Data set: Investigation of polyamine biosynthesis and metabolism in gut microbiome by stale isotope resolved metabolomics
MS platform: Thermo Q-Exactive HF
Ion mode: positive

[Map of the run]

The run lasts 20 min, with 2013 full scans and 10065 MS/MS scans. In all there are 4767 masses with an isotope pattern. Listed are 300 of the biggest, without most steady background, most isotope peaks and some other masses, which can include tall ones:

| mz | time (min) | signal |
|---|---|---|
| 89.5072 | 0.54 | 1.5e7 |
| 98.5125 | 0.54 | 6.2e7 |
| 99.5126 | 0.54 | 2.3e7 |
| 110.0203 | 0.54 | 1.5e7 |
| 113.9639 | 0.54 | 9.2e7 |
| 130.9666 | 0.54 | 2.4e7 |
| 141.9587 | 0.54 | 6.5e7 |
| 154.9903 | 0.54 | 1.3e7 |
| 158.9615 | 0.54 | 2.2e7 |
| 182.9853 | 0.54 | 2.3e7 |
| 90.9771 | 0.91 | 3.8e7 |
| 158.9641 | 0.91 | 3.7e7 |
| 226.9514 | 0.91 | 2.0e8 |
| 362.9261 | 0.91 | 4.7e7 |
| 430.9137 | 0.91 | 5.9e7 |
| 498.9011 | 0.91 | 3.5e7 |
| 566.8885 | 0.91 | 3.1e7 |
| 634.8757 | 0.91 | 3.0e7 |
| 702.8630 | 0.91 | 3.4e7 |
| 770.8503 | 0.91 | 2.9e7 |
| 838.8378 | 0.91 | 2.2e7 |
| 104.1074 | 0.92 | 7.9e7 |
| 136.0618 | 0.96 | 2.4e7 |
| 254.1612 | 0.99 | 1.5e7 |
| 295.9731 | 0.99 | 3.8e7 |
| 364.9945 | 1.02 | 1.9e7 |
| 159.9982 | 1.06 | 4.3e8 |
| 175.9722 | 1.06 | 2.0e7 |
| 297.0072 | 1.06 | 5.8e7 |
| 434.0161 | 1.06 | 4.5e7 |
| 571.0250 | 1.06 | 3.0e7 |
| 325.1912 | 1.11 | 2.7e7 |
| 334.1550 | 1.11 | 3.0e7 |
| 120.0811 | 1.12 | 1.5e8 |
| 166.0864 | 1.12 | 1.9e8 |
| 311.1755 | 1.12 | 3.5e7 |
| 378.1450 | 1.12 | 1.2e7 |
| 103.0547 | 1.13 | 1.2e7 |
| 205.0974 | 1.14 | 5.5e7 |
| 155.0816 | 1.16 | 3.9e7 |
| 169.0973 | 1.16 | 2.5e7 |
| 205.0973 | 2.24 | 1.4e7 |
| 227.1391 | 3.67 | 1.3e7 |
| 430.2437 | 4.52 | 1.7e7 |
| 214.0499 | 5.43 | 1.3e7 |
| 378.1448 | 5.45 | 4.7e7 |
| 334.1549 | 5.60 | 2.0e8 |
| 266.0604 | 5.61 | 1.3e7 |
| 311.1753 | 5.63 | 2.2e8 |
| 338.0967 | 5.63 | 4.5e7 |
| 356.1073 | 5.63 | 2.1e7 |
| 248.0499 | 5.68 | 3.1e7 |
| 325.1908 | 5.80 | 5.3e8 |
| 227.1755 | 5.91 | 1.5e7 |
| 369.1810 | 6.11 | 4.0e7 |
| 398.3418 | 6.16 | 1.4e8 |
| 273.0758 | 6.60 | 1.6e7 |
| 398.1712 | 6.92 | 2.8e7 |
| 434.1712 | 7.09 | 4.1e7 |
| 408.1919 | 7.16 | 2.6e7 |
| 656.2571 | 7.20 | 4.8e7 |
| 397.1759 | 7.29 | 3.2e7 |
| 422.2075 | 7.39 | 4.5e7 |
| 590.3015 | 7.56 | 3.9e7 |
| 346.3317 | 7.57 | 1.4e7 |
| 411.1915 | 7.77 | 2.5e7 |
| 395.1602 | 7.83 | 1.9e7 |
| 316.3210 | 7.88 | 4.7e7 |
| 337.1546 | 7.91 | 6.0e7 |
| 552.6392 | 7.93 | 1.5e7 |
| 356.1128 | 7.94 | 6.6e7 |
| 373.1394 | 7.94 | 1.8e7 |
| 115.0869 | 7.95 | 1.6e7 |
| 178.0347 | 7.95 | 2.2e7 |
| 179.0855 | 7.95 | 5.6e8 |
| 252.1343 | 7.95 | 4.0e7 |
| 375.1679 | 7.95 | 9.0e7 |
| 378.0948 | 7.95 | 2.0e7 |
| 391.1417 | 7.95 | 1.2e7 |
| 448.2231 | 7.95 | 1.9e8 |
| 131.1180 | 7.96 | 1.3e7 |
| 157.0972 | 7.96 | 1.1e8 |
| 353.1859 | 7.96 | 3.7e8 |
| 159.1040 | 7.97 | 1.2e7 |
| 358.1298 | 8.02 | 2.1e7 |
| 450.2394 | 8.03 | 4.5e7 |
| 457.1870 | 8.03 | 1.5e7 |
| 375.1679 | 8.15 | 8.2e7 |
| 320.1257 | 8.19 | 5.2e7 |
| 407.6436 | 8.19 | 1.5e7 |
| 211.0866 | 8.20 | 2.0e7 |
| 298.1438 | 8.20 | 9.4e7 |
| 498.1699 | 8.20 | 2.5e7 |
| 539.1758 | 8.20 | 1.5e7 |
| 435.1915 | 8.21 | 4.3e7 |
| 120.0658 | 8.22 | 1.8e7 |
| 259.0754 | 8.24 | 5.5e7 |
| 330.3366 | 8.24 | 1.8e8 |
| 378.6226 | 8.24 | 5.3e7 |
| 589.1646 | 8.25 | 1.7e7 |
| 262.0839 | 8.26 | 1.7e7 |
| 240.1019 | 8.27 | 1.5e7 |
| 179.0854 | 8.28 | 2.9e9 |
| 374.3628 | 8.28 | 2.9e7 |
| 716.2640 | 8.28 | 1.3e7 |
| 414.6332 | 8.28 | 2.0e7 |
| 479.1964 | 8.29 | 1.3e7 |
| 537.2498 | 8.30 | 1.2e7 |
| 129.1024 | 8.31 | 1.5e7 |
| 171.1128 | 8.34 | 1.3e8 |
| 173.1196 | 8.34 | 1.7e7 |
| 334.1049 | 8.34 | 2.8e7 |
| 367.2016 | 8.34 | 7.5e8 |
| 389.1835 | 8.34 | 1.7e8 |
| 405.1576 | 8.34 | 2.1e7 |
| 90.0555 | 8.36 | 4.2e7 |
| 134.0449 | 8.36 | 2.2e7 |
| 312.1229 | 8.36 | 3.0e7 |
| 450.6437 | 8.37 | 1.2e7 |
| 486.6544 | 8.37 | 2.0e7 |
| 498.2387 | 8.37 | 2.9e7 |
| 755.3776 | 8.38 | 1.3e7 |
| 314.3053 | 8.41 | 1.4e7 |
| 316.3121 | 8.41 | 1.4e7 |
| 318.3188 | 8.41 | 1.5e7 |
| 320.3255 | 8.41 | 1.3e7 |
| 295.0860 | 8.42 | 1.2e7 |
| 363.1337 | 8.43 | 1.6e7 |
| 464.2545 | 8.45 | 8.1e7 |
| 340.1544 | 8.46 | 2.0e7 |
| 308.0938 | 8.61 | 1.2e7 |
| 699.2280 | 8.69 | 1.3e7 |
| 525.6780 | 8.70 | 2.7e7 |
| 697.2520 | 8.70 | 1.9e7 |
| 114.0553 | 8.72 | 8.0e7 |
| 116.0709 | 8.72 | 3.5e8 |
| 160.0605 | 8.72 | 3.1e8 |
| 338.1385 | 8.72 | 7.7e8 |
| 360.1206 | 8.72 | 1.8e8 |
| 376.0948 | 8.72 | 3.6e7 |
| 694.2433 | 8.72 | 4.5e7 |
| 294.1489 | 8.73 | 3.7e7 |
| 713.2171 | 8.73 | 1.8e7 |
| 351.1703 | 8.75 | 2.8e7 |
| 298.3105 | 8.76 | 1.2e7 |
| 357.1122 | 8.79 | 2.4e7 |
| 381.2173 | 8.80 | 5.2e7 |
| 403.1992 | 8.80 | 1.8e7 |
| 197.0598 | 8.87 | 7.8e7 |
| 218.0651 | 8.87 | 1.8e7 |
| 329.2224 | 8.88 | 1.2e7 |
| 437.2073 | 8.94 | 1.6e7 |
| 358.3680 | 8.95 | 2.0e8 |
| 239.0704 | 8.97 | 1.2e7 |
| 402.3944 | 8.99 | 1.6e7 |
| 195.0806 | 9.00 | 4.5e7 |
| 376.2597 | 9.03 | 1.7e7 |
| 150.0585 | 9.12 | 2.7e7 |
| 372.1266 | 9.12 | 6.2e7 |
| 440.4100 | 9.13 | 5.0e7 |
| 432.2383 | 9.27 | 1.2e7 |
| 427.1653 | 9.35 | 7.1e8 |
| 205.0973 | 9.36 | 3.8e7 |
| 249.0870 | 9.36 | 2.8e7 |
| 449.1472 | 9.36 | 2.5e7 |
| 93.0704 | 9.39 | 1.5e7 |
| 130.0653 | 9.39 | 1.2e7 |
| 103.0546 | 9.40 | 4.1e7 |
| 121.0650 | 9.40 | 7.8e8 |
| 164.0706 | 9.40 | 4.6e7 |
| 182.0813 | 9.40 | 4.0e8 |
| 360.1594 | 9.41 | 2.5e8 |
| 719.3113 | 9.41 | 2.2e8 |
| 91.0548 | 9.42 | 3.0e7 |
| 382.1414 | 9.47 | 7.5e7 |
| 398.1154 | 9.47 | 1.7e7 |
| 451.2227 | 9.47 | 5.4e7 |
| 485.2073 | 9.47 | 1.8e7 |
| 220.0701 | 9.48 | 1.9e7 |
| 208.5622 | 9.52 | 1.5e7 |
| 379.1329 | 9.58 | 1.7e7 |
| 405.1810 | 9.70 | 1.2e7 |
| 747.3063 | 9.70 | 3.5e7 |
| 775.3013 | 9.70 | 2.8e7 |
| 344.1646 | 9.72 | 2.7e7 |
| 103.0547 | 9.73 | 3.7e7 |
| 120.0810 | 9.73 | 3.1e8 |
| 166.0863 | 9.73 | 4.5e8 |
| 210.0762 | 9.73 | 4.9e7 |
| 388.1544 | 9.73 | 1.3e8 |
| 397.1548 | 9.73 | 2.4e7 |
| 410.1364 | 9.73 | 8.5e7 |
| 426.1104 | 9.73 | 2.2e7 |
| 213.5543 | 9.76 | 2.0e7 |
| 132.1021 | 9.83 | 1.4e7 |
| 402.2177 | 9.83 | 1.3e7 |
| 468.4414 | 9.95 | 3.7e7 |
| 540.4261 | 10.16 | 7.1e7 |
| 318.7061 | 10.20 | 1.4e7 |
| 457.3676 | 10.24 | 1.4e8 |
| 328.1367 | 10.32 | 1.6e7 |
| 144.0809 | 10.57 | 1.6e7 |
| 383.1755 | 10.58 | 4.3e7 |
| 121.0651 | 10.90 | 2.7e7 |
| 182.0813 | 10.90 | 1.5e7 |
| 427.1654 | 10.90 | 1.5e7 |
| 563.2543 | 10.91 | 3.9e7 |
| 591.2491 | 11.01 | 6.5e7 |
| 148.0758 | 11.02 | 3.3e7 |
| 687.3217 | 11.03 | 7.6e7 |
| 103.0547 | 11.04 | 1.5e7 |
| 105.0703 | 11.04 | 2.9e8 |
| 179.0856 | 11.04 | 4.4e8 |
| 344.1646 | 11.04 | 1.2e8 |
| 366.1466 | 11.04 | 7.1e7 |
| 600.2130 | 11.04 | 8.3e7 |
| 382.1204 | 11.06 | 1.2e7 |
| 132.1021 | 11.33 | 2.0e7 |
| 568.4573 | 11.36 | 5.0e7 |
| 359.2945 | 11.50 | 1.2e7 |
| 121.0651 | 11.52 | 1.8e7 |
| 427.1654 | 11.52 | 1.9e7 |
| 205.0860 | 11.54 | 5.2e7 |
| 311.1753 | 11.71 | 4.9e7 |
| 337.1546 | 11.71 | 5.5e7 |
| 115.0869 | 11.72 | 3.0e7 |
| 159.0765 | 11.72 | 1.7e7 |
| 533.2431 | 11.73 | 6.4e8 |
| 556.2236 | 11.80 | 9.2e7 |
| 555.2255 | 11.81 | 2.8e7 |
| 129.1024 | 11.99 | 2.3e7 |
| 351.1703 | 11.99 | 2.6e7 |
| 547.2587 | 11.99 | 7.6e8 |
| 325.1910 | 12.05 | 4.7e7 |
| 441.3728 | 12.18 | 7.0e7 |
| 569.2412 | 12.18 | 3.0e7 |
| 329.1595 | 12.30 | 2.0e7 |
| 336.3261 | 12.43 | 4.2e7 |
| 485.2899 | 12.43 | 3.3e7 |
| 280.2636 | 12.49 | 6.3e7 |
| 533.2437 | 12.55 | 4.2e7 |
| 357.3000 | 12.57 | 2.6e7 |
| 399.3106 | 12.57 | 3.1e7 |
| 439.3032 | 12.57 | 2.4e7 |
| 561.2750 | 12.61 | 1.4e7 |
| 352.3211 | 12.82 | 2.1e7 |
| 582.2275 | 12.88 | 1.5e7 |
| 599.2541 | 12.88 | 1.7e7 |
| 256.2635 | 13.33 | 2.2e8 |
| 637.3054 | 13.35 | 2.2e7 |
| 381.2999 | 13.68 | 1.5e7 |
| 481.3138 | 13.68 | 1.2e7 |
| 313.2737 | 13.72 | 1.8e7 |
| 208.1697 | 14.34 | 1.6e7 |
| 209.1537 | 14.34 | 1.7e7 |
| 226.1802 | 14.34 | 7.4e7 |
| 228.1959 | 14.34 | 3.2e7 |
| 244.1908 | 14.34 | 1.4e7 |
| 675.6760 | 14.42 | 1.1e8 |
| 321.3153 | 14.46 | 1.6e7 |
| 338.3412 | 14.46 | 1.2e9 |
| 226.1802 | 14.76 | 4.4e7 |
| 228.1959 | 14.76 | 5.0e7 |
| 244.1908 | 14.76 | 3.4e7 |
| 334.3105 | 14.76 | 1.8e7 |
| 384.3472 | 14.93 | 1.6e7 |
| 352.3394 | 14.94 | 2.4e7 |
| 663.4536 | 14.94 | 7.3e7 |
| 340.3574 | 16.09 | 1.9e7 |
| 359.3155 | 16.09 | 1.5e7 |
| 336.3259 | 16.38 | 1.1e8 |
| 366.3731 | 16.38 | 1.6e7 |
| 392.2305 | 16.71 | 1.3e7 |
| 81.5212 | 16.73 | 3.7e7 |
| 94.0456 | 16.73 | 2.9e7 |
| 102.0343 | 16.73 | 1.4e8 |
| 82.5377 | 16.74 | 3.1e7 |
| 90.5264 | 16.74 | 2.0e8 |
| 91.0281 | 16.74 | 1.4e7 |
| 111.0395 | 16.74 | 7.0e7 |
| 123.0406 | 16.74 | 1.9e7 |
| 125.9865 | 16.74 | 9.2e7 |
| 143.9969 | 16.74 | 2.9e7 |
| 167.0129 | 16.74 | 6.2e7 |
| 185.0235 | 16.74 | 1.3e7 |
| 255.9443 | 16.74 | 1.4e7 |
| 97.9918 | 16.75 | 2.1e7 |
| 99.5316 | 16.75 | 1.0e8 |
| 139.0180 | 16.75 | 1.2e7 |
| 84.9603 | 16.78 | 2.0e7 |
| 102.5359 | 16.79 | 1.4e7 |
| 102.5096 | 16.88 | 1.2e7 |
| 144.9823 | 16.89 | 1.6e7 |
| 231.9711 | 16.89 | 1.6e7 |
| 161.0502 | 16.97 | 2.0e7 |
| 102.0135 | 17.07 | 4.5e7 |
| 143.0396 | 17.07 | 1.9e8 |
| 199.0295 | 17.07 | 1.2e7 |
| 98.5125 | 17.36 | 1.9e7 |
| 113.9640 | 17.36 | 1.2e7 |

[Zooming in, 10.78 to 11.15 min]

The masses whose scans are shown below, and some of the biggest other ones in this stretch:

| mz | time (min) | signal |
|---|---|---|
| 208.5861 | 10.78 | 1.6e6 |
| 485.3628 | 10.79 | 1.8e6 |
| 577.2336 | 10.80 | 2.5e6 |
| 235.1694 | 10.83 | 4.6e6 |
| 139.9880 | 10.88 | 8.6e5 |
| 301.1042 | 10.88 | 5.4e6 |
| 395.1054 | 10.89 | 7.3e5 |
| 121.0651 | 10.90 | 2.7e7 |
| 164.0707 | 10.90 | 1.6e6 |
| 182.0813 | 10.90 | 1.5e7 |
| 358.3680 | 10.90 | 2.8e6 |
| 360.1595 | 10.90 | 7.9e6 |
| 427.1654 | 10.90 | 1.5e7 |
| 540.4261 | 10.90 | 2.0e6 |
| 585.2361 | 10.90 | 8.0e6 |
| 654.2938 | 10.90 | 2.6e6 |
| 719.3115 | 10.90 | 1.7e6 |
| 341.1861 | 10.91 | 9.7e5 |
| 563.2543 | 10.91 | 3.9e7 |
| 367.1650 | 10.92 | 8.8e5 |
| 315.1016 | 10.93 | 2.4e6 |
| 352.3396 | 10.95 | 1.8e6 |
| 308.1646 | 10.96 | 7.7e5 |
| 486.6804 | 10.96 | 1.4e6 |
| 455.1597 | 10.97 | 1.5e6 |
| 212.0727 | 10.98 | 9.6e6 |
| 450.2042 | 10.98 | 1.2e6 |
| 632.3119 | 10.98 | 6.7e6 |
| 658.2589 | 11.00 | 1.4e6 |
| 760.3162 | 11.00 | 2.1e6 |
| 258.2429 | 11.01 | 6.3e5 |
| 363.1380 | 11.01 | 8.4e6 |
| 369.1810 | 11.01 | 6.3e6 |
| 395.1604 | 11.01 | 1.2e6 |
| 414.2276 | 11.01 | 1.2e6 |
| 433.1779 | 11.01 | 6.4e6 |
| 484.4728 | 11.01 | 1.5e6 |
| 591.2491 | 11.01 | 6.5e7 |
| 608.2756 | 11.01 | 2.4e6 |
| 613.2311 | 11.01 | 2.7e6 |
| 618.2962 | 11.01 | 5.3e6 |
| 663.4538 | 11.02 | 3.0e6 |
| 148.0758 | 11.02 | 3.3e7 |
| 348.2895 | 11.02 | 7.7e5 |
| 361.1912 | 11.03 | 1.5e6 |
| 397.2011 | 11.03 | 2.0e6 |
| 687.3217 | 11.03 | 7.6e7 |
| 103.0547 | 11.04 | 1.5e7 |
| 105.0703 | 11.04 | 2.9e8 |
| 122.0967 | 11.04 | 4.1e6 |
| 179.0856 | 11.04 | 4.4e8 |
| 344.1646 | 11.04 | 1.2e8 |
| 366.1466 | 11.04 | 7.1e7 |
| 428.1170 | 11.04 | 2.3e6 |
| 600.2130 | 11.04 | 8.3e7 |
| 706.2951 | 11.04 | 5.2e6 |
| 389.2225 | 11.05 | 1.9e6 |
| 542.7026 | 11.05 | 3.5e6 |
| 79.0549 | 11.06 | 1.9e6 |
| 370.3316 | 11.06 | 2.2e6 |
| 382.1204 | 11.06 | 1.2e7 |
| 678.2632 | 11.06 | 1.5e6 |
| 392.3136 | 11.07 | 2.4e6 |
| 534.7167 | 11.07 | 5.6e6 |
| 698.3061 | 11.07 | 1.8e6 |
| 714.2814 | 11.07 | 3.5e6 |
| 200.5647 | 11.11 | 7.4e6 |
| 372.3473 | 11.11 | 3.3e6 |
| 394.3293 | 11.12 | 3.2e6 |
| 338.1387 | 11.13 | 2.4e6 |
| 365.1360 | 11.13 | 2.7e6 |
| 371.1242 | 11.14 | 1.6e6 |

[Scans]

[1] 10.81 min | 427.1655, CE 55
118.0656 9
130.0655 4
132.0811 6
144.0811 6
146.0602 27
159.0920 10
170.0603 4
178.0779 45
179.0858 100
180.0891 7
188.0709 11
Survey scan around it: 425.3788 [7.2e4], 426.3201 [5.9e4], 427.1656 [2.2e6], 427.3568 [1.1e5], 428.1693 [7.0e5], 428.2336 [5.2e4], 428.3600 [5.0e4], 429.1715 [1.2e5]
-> [M+H]+ of C26H22N2O4; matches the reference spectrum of c1ccc2[nH]cc(CC(NC(=O)OCC3c4ccccc4-c4ccccc43)C(=O)O)c2c1.
Peak assignments: 118.0656 C8H8N+ (piece *c1c[nH]c2ccccc12); 130.0655 C9H8N+ indolylmethyl (quinolinium); 132.0811 C9H10N+ (piece *Cc1c[nH]c2ccccc12); 144.0811 C10H10N+; 146.0602 C9H8NO+; 159.0920 C10H11N2+ tryptophan immonium; 170.0603 C11H8NO+; 178.0779 C14H10+•; 179.0858 C14H11+ (piece *CC1c2ccccc2-c2ccccc21); 188.0709 C11H10NO2+ (piece *C(Cc1c[nH]c2ccccc12)C(=O)O)

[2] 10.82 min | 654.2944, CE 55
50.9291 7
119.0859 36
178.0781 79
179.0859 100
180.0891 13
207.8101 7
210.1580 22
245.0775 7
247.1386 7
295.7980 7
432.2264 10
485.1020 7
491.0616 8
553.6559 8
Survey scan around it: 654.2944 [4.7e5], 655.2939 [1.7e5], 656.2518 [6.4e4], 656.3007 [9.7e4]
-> Tentative composition C39H41N3NaO5+.
Peak assignments: 119.0859 C9H11+; 178.0781 C14H10+•; 179.0859 C14H11+; 210.1580 C9H21N3NaO+; 432.2264 C24H31N3NaO3+

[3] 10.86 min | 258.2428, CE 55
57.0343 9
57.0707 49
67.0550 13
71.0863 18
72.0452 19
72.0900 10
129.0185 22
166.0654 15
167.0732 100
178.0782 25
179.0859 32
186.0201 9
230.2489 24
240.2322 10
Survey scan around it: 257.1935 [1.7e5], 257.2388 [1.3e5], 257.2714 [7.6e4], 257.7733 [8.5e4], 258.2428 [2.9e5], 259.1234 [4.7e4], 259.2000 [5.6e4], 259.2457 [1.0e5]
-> Likely formula C15H31NO2 ([M+H]+, ion C15H32NO2+). Some main peaks are unassigned, so the spectrum may be mixed.

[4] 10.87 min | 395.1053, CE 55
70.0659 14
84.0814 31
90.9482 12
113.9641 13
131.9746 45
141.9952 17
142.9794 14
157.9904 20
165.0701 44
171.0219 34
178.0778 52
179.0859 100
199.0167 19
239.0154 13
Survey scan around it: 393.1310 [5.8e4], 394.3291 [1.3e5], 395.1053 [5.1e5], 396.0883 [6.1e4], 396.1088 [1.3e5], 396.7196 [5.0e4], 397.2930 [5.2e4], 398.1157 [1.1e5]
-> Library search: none. No formula scored well. Fragments with one fitting formula: 84.0814 C5H10N+, 70.0659 C4H8N+. Possible markers: 84.0814 (lysine or pipecolate immonium).

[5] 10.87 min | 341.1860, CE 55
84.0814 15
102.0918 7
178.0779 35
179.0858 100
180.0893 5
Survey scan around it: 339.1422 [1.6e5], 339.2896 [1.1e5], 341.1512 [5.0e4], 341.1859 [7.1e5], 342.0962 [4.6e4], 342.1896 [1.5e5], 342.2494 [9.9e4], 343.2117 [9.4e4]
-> Ion formula C20H25N2O3+; adduct and structure open. Class: Fluorenes.
Peak assignments: 84.0814 C5H10N+; 102.0918 C5H12NO+; 178.0779 C14H10+•; 179.0858 C14H11+ loss of C6H14N2O3

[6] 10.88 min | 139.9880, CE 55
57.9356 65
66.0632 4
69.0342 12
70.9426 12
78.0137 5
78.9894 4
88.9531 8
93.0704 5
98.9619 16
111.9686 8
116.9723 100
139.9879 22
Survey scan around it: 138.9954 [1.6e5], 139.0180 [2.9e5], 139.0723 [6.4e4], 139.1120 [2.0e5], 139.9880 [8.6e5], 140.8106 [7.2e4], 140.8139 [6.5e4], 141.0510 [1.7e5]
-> Reads as inorganic or metal-containing ion.

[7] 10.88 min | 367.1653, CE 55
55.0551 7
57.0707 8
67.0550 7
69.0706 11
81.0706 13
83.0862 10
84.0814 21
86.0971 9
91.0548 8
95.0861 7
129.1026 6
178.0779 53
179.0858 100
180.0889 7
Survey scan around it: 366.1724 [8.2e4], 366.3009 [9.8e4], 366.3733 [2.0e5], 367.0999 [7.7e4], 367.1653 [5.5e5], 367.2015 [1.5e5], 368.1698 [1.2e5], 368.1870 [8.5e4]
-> Tentative composition C21H23N2O4+.
Peak assignments: 55.0551 C4H7+; 57.0707 C4H9+; 67.0550 C5H7+; 69.0706 C5H9+; 81.0706 C6H9+; 83.0862 C6H11+; 84.0814 C5H10N+; 86.0971 C5H12N+; 91.0548 C7H7+; 95.0861 C7H11+; 129.1026 C6H13N2O+; 178.0779 C14H10+•; 179.0858 C14H11+ loss of C7H12N2O4

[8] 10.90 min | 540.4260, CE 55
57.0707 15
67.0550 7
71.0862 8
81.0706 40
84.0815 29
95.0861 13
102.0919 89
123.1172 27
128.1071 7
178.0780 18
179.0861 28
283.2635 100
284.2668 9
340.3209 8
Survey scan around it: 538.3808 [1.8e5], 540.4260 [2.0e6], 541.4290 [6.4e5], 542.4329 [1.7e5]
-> Ion formula C31H58NO6+; adduct and structure open.
Peak assignments: 57.0707 C4H9+; 67.0550 C5H7+; 71.0862 C5H11+; 81.0706 C6H9+; 84.0815 C5H10N+; 95.0861 C7H11+; 102.0919 C5H12NO+; 123.1172 C9H15+; 128.1071 C7H14NO+; 178.0780 C14H10+•; 179.0861 C14H11+; 283.2635 C18H35O2+

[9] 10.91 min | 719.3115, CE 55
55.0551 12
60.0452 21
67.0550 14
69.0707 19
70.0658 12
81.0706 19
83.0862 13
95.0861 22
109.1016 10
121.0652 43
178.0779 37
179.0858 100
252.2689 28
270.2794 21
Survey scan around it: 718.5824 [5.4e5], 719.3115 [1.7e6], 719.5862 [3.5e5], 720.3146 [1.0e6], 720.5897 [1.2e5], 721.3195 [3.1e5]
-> Likely formula C23H21NO3 ([2M+H]+, ion C46H43N2O6+). Class: Fluorenes. Another ion of the same compound would help confirm this.
Peak assignments: 55.0551 C4H7+; 60.0452 C2H6NO+; 67.0550 C5H7+; 69.0707 C5H9+; 70.0658 C4H8N+; 81.0706 C6H9+; 83.0862 C6H11+; 95.0861 C7H11+; 109.1016 C8H13+; 121.0652 C8H9O+; 178.0779 C14H10+•; 179.0858 C14H11+

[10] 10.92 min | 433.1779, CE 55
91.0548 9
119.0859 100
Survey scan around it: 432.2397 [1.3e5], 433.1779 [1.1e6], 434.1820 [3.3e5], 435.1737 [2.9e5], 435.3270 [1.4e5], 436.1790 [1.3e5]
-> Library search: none. Candidate ion formulas, none certain: C24H30ClO5+ 0.43. Fragments with one fitting formula: 119.0859 C9H11+, 91.0548 C7H7+.

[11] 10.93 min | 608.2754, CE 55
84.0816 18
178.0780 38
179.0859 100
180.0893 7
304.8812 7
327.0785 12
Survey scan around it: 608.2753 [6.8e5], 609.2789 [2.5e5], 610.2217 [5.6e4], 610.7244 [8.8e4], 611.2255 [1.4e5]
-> [M+NH4]+ of C36H34N2O6; best candidate, uncertain: Fmoc-Lys(Fmoc)-OH, O=C(NCCCCC(NC(=O)OCC1c2ccccc2-c2ccccc21)C(=O)O)OCC1c2ccccc2-c2ccccc21. Class: Fluorenes.
Structure candidates for C36H34N2O6 [M+NH4]+, most likely first: 67% Fmoc-Lys(Fmoc)-OH, O=C(NCCCCC(NC(=O)OCC1c2ccccc2-c2ccccc21)C(=O)O)OCC1c2ccccc2-c2ccccc21; 3% CC(CCCNC(=O)OCC1c2ccccc2-c2ccccc21)(NC(=O)OCC1c2ccccc2-c2ccccc21)C(=O)O; 3% NC(CCCCN(C(=O)OCC1c2ccccc2-c2ccccc21)C(=O)OCC1c2ccccc2-c2ccccc21)C(=O)O; 27% not listed
Peak assignments: 84.0816 C5H10N+; 178.0780 C14H10+•; 179.0859 C14H11+; 327.0785 C20H11N2O3+

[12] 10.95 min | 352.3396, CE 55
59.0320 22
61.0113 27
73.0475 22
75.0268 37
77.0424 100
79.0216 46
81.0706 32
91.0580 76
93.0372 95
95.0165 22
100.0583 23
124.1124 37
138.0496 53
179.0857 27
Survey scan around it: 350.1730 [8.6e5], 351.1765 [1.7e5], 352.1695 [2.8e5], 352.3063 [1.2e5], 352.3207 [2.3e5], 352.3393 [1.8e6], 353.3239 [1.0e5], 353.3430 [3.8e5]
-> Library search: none. No formula scored well. Fragments with one fitting formula: 124.1124 C8H14N+, 81.0706 C6H9+.

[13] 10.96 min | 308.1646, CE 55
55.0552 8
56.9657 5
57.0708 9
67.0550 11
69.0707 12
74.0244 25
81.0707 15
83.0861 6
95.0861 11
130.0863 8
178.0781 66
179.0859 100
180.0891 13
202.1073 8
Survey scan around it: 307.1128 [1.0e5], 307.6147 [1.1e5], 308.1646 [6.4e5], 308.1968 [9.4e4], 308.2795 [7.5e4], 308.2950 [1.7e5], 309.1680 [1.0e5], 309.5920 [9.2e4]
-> Likely formula C20H21NO2 ([M+H]+, ion C20H22NO2+). Class: Fluorenes.
Structure candidates for C20H21NO2 [M+H]+, most likely first: 5% 9H-fluoren-9-ylmethyl 2-methylpyrrolidine-1-carboxylate, CC1CCCN1C(=O)OCC1c2ccccc2-c2ccccc21; 5% 9H-fluoren-9-ylmethyl piperidine-1-carboxylate, O=C(OCC1c2ccccc2-c2ccccc21)N1CCCCC1; 90% not listed
Peak assignments: 55.0552 C4H7+; 57.0708 C4H9+; 67.0550 C5H7+; 69.0707 C5H9+; 74.0244 C2H4NO2+; 81.0707 C6H9+; 83.0861 C6H11+; 95.0861 C7H11+; 130.0863 C6H12NO2+ loss of C14H10; 178.0781 C14H10+•; 179.0859 C14H11+ loss of C6H11NO2

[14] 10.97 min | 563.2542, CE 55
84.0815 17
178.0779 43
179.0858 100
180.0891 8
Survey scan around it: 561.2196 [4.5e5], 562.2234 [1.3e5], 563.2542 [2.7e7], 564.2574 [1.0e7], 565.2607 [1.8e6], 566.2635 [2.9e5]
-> Tentative composition C35H35N2O5+. Class: Fluorenes.
Peak assignments: 84.0815 C5H10N+; 178.0779 C14H10+•; 179.0858 C14H11+

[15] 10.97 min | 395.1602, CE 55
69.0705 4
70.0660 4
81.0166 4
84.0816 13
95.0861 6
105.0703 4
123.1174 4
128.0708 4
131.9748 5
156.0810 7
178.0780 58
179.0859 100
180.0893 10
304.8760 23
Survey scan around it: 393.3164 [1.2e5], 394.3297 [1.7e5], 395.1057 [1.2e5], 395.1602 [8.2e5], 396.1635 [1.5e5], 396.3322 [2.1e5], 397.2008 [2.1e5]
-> Likely formula C22H22N2O5 ([M+H]+, ion C22H23N2O5+). Class: Fluorenes.
Structure candidates for C22H22N2O5 [M+H]+, most likely first: 36% O=C(NCC(=O)N1CCCC1C(=O)O)OCC1c2ccccc2-c2ccccc21; 3% O=C(O)CN(C(=O)CNC(=O)OCC1c2ccccc2-c2ccccc21)C1CC1; 3% CN(C(=O)CNC(=O)OCC1c2ccccc2-c2ccccc21)C1(C(=O)O)CC1; 3% C=CCN(CC(=O)O)C(=O)CNC(=O)OCC1c2ccccc2-c2ccccc21; 55% not listed
Peak assignments: 69.0705 C5H9+; 70.0660 C4H8N+; 84.0816 C5H10N+; 95.0861 C7H11+; 105.0703 C8H9+; 123.1174 C9H15+; 128.0708 C6H10NO2+; 156.0810 C11H10N+; 178.0780 C14H10+•; 179.0859 C14H11+

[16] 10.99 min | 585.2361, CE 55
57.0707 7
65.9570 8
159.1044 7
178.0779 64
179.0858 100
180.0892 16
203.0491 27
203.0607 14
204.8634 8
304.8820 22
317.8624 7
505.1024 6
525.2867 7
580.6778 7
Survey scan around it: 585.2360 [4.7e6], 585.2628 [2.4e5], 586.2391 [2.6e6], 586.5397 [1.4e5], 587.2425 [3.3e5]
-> Tentative composition C35H34N2NaO5+. Class: Fluorenes. Another ion of the same compound would help confirm this.
Peak assignments: 57.0707 C4H9+; 178.0779 C14H10+•; 179.0858 C14H11+

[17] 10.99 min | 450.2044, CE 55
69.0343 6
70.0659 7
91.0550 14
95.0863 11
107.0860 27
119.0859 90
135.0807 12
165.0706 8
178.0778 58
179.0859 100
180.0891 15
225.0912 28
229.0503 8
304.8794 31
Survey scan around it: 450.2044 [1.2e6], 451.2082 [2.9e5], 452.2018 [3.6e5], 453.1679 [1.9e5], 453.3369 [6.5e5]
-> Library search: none. No formula scored well. Fragments with one fitting formula: 135.0807 C9H11O+, 119.0859 C9H11+, 107.0860 C8H11+, 95.0863 C7H11+, 91.0550 C7H7+, 70.0659 C4H8N+, 69.0343 C4H5O+.

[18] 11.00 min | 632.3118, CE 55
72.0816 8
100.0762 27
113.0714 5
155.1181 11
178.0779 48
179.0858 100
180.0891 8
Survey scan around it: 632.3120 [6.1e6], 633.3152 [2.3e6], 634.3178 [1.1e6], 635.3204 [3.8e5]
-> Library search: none. No formula scored well. Fragments with one fitting formula: 155.1181 C8H15N2O+, 100.0762 C5H10NO+, 72.0816 C4H10N+.

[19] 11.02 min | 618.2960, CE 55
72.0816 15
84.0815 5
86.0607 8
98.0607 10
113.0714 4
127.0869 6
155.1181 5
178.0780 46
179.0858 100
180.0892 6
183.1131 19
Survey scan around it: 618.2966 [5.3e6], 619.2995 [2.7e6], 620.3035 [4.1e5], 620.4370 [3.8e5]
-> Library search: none. Candidate ion formulas, none certain: C38H40N3O5+ 0.10. Fragments with one fitting formula: 127.0869 C6H11N2O+, 98.0607 C5H8NO+, 86.0607 C4H8NO+, 84.0815 C5H10N+, 72.0816 C4H10N+.

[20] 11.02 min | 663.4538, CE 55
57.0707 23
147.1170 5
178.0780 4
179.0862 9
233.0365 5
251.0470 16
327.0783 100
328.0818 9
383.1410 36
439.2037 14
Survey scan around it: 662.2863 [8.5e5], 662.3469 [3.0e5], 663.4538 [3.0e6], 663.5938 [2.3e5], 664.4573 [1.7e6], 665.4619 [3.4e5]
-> Likely formula C42H63O4P ([M+H]+, ion C42H64O4P+).

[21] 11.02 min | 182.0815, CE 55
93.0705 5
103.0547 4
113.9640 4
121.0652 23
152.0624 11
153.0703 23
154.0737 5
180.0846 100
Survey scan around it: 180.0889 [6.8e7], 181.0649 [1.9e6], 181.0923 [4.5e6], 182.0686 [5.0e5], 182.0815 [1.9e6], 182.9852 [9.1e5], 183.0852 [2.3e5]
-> Tentative composition C9H12NO3+. Some main peaks are unassigned, so the spectrum may be mixed.

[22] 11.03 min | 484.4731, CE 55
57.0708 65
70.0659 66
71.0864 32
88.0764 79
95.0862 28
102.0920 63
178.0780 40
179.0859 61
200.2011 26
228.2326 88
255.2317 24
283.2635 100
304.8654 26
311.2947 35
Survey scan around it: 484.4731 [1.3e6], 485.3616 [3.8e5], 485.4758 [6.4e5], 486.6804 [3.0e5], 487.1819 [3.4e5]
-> Ion formula C30H62NO3+; adduct and structure open.
Peak assignments: 57.0708 C4H9+; 71.0864 C5H11+; 95.0862 C7H11+; 200.2011 C12H26NO+; 228.2326 C14H30NO+; 283.2635 C18H35O2+

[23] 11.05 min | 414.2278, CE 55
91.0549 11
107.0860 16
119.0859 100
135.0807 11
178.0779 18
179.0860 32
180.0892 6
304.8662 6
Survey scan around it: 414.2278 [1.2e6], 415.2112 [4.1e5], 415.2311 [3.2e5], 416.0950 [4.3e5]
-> Tentative composition C24H32NO5+.
Peak assignments: 91.0549 C7H7+; 107.0860 C8H11+; 119.0859 C9H11+; 135.0807 C9H11O+; 178.0779 C14H10+•; 179.0860 C14H11+

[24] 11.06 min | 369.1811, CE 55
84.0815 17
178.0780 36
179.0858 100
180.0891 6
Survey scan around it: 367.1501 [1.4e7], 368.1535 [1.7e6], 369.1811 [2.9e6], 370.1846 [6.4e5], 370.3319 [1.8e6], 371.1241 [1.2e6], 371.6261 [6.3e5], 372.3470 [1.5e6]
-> Likely formula C21H24N2O4 ([M+H]+, ion C21H25N2O4+). Class: Fluorenes.
Peak assignments: 84.0815 C5H10N+; 178.0780 C14H10+•; 179.0858 C14H11+ loss of C7H14N2O4

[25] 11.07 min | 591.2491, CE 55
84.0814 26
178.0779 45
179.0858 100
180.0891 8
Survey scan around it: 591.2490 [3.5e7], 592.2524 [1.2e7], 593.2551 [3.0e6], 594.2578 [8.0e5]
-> Comes out with scan 11, and together they fit one molecule, C36H34N2O6, as [M+NH4]+ there and [M+H]+ here. So this ion is probably C36H35N2O6+.
Peak assignments: 84.0814 C5H10N+; 178.0779 C14H10+•; 179.0858 C14H11+

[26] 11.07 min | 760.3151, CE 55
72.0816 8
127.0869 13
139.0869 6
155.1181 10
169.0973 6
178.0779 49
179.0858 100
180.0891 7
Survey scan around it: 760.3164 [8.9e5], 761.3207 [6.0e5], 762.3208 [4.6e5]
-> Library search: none. No formula scored well. Fragments with one fitting formula: 155.1181 C8H15N2O+, 139.0869 C7H11N2O+, 127.0869 C6H11N2O+, 72.0816 C4H10N+.

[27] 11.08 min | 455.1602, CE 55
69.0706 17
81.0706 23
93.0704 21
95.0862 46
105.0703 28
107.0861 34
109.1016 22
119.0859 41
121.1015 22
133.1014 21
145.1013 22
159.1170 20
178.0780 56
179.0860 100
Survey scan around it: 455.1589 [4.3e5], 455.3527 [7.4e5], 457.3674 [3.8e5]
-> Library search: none. No formula scored well. Fragments with one fitting formula: 159.1170 C12H15+, 145.1013 C11H13+, 133.1014 C10H13+, 121.1015 C9H13+, 119.0859 C9H11+, 109.1016 C8H13+, 107.0861 C8H11+, 105.0703 C8H9+, 95.0862 C7H11+, 93.0704 C7H9+, 81.0706 C6H9+, 69.0706 C5H9+. The spectrum may be mixed.

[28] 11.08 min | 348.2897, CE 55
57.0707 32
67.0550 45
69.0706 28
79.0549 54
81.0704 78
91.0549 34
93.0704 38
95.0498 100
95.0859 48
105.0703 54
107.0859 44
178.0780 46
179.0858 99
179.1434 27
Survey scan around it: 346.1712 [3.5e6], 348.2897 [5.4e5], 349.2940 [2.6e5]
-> Tentative composition C22H38NO2+.
Peak assignments: 57.0707 C4H9+; 67.0550 C5H7+; 69.0706 C5H9+; 79.0549 C6H7+; 81.0704 C6H9+; 91.0549 C7H7+; 93.0704 C7H9+; 95.0498 C6H7O+; 95.0859 C7H11+; 105.0703 C8H9+; 107.0859 C8H11+; 179.1434 C12H19O+ loss of C10H19NO

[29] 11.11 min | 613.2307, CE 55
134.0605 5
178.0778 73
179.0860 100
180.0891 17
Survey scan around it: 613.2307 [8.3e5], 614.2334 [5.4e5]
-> Comes out with scan 11, and the two masses fit one molecule, C36H34N2O6, as [M+NH4]+ there and [M+Na]+ here. So this ion is probably C36H34N2NaO6+.
Structure candidates for C36H34N2O6 [M+Na]+, most likely first: 49% Fmoc-Lys(Fmoc)-OH, O=C(NCCCCC(NC(=O)OCC1c2ccccc2-c2ccccc21)C(=O)O)OCC1c2ccccc2-c2ccccc21; 51% not listed
Peak assignments: 134.0605 C8H8NO+; 178.0778 C14H10+•; 179.0860 C14H11+

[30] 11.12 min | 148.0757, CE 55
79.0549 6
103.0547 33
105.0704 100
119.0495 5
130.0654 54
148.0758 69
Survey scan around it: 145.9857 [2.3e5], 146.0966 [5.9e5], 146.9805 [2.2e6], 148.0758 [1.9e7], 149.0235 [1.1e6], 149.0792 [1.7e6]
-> Ion formula C9H10NO+; adduct and structure open.
Peak assignments: 79.0549 C6H7+ loss of C3H3NO; 103.0547 C8H7+ loss of CH3NO; 105.0704 C8H9+ loss of HNCO; 119.0495 C8H7O+ loss of CH3N; 130.0654 C9H8N+ loss of H2O; 148.0758 C9H10NO+ (precursor)

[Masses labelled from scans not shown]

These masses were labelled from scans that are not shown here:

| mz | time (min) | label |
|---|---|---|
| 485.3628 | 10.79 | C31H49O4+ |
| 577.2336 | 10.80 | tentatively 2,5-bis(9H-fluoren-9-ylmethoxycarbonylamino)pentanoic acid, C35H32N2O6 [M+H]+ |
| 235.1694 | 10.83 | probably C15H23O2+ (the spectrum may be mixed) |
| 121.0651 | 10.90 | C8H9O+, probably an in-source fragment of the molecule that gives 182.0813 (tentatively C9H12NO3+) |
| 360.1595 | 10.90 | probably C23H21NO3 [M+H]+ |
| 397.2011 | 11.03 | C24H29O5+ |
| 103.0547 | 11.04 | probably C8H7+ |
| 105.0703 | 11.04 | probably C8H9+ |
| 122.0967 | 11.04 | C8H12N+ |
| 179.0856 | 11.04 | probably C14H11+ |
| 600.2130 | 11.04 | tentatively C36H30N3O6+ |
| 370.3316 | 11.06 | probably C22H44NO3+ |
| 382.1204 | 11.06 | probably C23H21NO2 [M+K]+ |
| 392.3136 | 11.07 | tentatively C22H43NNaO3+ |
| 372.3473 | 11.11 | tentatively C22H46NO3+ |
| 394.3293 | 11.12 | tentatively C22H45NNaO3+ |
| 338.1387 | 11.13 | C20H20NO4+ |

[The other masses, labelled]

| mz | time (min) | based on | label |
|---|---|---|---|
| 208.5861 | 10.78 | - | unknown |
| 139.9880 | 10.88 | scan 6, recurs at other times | probably an inorganic or metal-containing ion (perhaps background, or a peak's tail) |
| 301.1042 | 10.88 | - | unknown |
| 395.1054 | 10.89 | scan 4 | unknown |
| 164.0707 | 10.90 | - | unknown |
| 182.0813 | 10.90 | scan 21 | tentatively C9H12NO3+ (the spectrum may be mixed) |
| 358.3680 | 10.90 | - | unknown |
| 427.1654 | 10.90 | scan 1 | putatively O=C(NC(Cc1c[nH]c2ccccc12)C(=O)O)OCC1c2ccccc2-c2ccccc21, C26H22N2O4 [M+H]+ |
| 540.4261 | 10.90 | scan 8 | C31H58NO6+ |
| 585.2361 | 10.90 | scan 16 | tentatively C35H34N2NaO5+ |
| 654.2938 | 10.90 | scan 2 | tentatively C39H41N3NaO5+ |
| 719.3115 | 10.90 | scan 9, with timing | probably [2M+H]+ of the molecule that gives 360.1595 (C23H21NO3) |
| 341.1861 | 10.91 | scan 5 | C20H25N2O3+ |
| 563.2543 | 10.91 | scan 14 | tentatively C35H35N2O5+ |
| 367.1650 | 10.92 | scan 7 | tentatively C21H23N2O4+ |
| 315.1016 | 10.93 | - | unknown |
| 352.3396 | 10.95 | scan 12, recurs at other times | unknown (perhaps background, or a peak's tail) |
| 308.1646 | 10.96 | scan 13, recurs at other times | probably C20H21NO2 [M+H]+ (perhaps background, or a peak's tail) |
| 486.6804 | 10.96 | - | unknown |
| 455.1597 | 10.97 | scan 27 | unknown |
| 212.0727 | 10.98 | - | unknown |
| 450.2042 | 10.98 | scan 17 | unknown |
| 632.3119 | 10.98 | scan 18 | unknown |
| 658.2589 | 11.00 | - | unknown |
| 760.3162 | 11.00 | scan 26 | unknown |
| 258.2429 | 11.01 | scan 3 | probably C15H31NO2 [M+H]+ (the spectrum may be mixed) |
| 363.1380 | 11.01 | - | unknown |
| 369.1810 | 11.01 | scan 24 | probably C21H24N2O4 [M+H]+ |
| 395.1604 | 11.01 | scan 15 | probably C22H22N2O5 [M+H]+ |
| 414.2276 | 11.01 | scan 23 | tentatively C24H32NO5+ |
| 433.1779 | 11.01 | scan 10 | unknown |
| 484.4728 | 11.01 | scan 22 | C30H62NO3+ |
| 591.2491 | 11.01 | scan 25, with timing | probably [M+H]+ of the molecule that gives 608.2756 (tentatively Fmoc-Lys(Fmoc)-OH) |
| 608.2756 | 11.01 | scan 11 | tentatively Fmoc-Lys(Fmoc)-OH, C36H34N2O6 [M+NH4]+ |
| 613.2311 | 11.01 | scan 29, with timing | probably [M+Na]+ of the molecule that gives 608.2756 (tentatively Fmoc-Lys(Fmoc)-OH) |
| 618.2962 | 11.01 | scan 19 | unknown |
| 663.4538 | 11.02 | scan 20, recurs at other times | probably C42H63O4P [M+H]+ (perhaps background, or a peak's tail) |
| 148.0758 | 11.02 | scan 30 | C9H10NO+ |
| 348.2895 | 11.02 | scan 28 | tentatively C22H38NO2+ |
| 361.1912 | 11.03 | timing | probably [M+NH4]+ of the molecule that gives 382.1204 (C23H21NO2) |
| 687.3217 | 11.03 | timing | probably [2M+H]+ of the molecule that gives 382.1204 (C23H21NO2) |
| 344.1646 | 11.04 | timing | probably [M+H]+ of the molecule that gives 382.1204 (C23H21NO2) |
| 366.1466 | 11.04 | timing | probably [M+Na]+ of the molecule that gives 382.1204 (C23H21NO2) |
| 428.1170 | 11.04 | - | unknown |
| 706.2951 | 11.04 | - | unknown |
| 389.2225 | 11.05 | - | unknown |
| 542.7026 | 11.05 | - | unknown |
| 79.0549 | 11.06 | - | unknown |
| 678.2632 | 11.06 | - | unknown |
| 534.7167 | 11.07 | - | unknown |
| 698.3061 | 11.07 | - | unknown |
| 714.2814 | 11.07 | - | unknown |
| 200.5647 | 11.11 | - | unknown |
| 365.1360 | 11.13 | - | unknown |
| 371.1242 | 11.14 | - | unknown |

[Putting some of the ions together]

- At 10.90 min, 2 masses probably come from one molecule, C23H21NO3: 360.1595 [M+H]+ and 719.3115 [2M+H]+.
- At 11.01 min, 3 masses probably come from one molecule, tentatively Fmoc-Lys(Fmoc)-OH (C36H34N2O6): 608.2756 [M+NH4]+, 591.2491 [M+H]+ and 613.2311 [M+Na]+.
- At 11.06 min, 5 masses probably come from one molecule, C23H21NO2: 382.1204 [M+K]+, 344.1646 [M+H]+, 366.1466 [M+Na]+, 361.1912 [M+NH4]+ and 687.3217 [2M+H]+.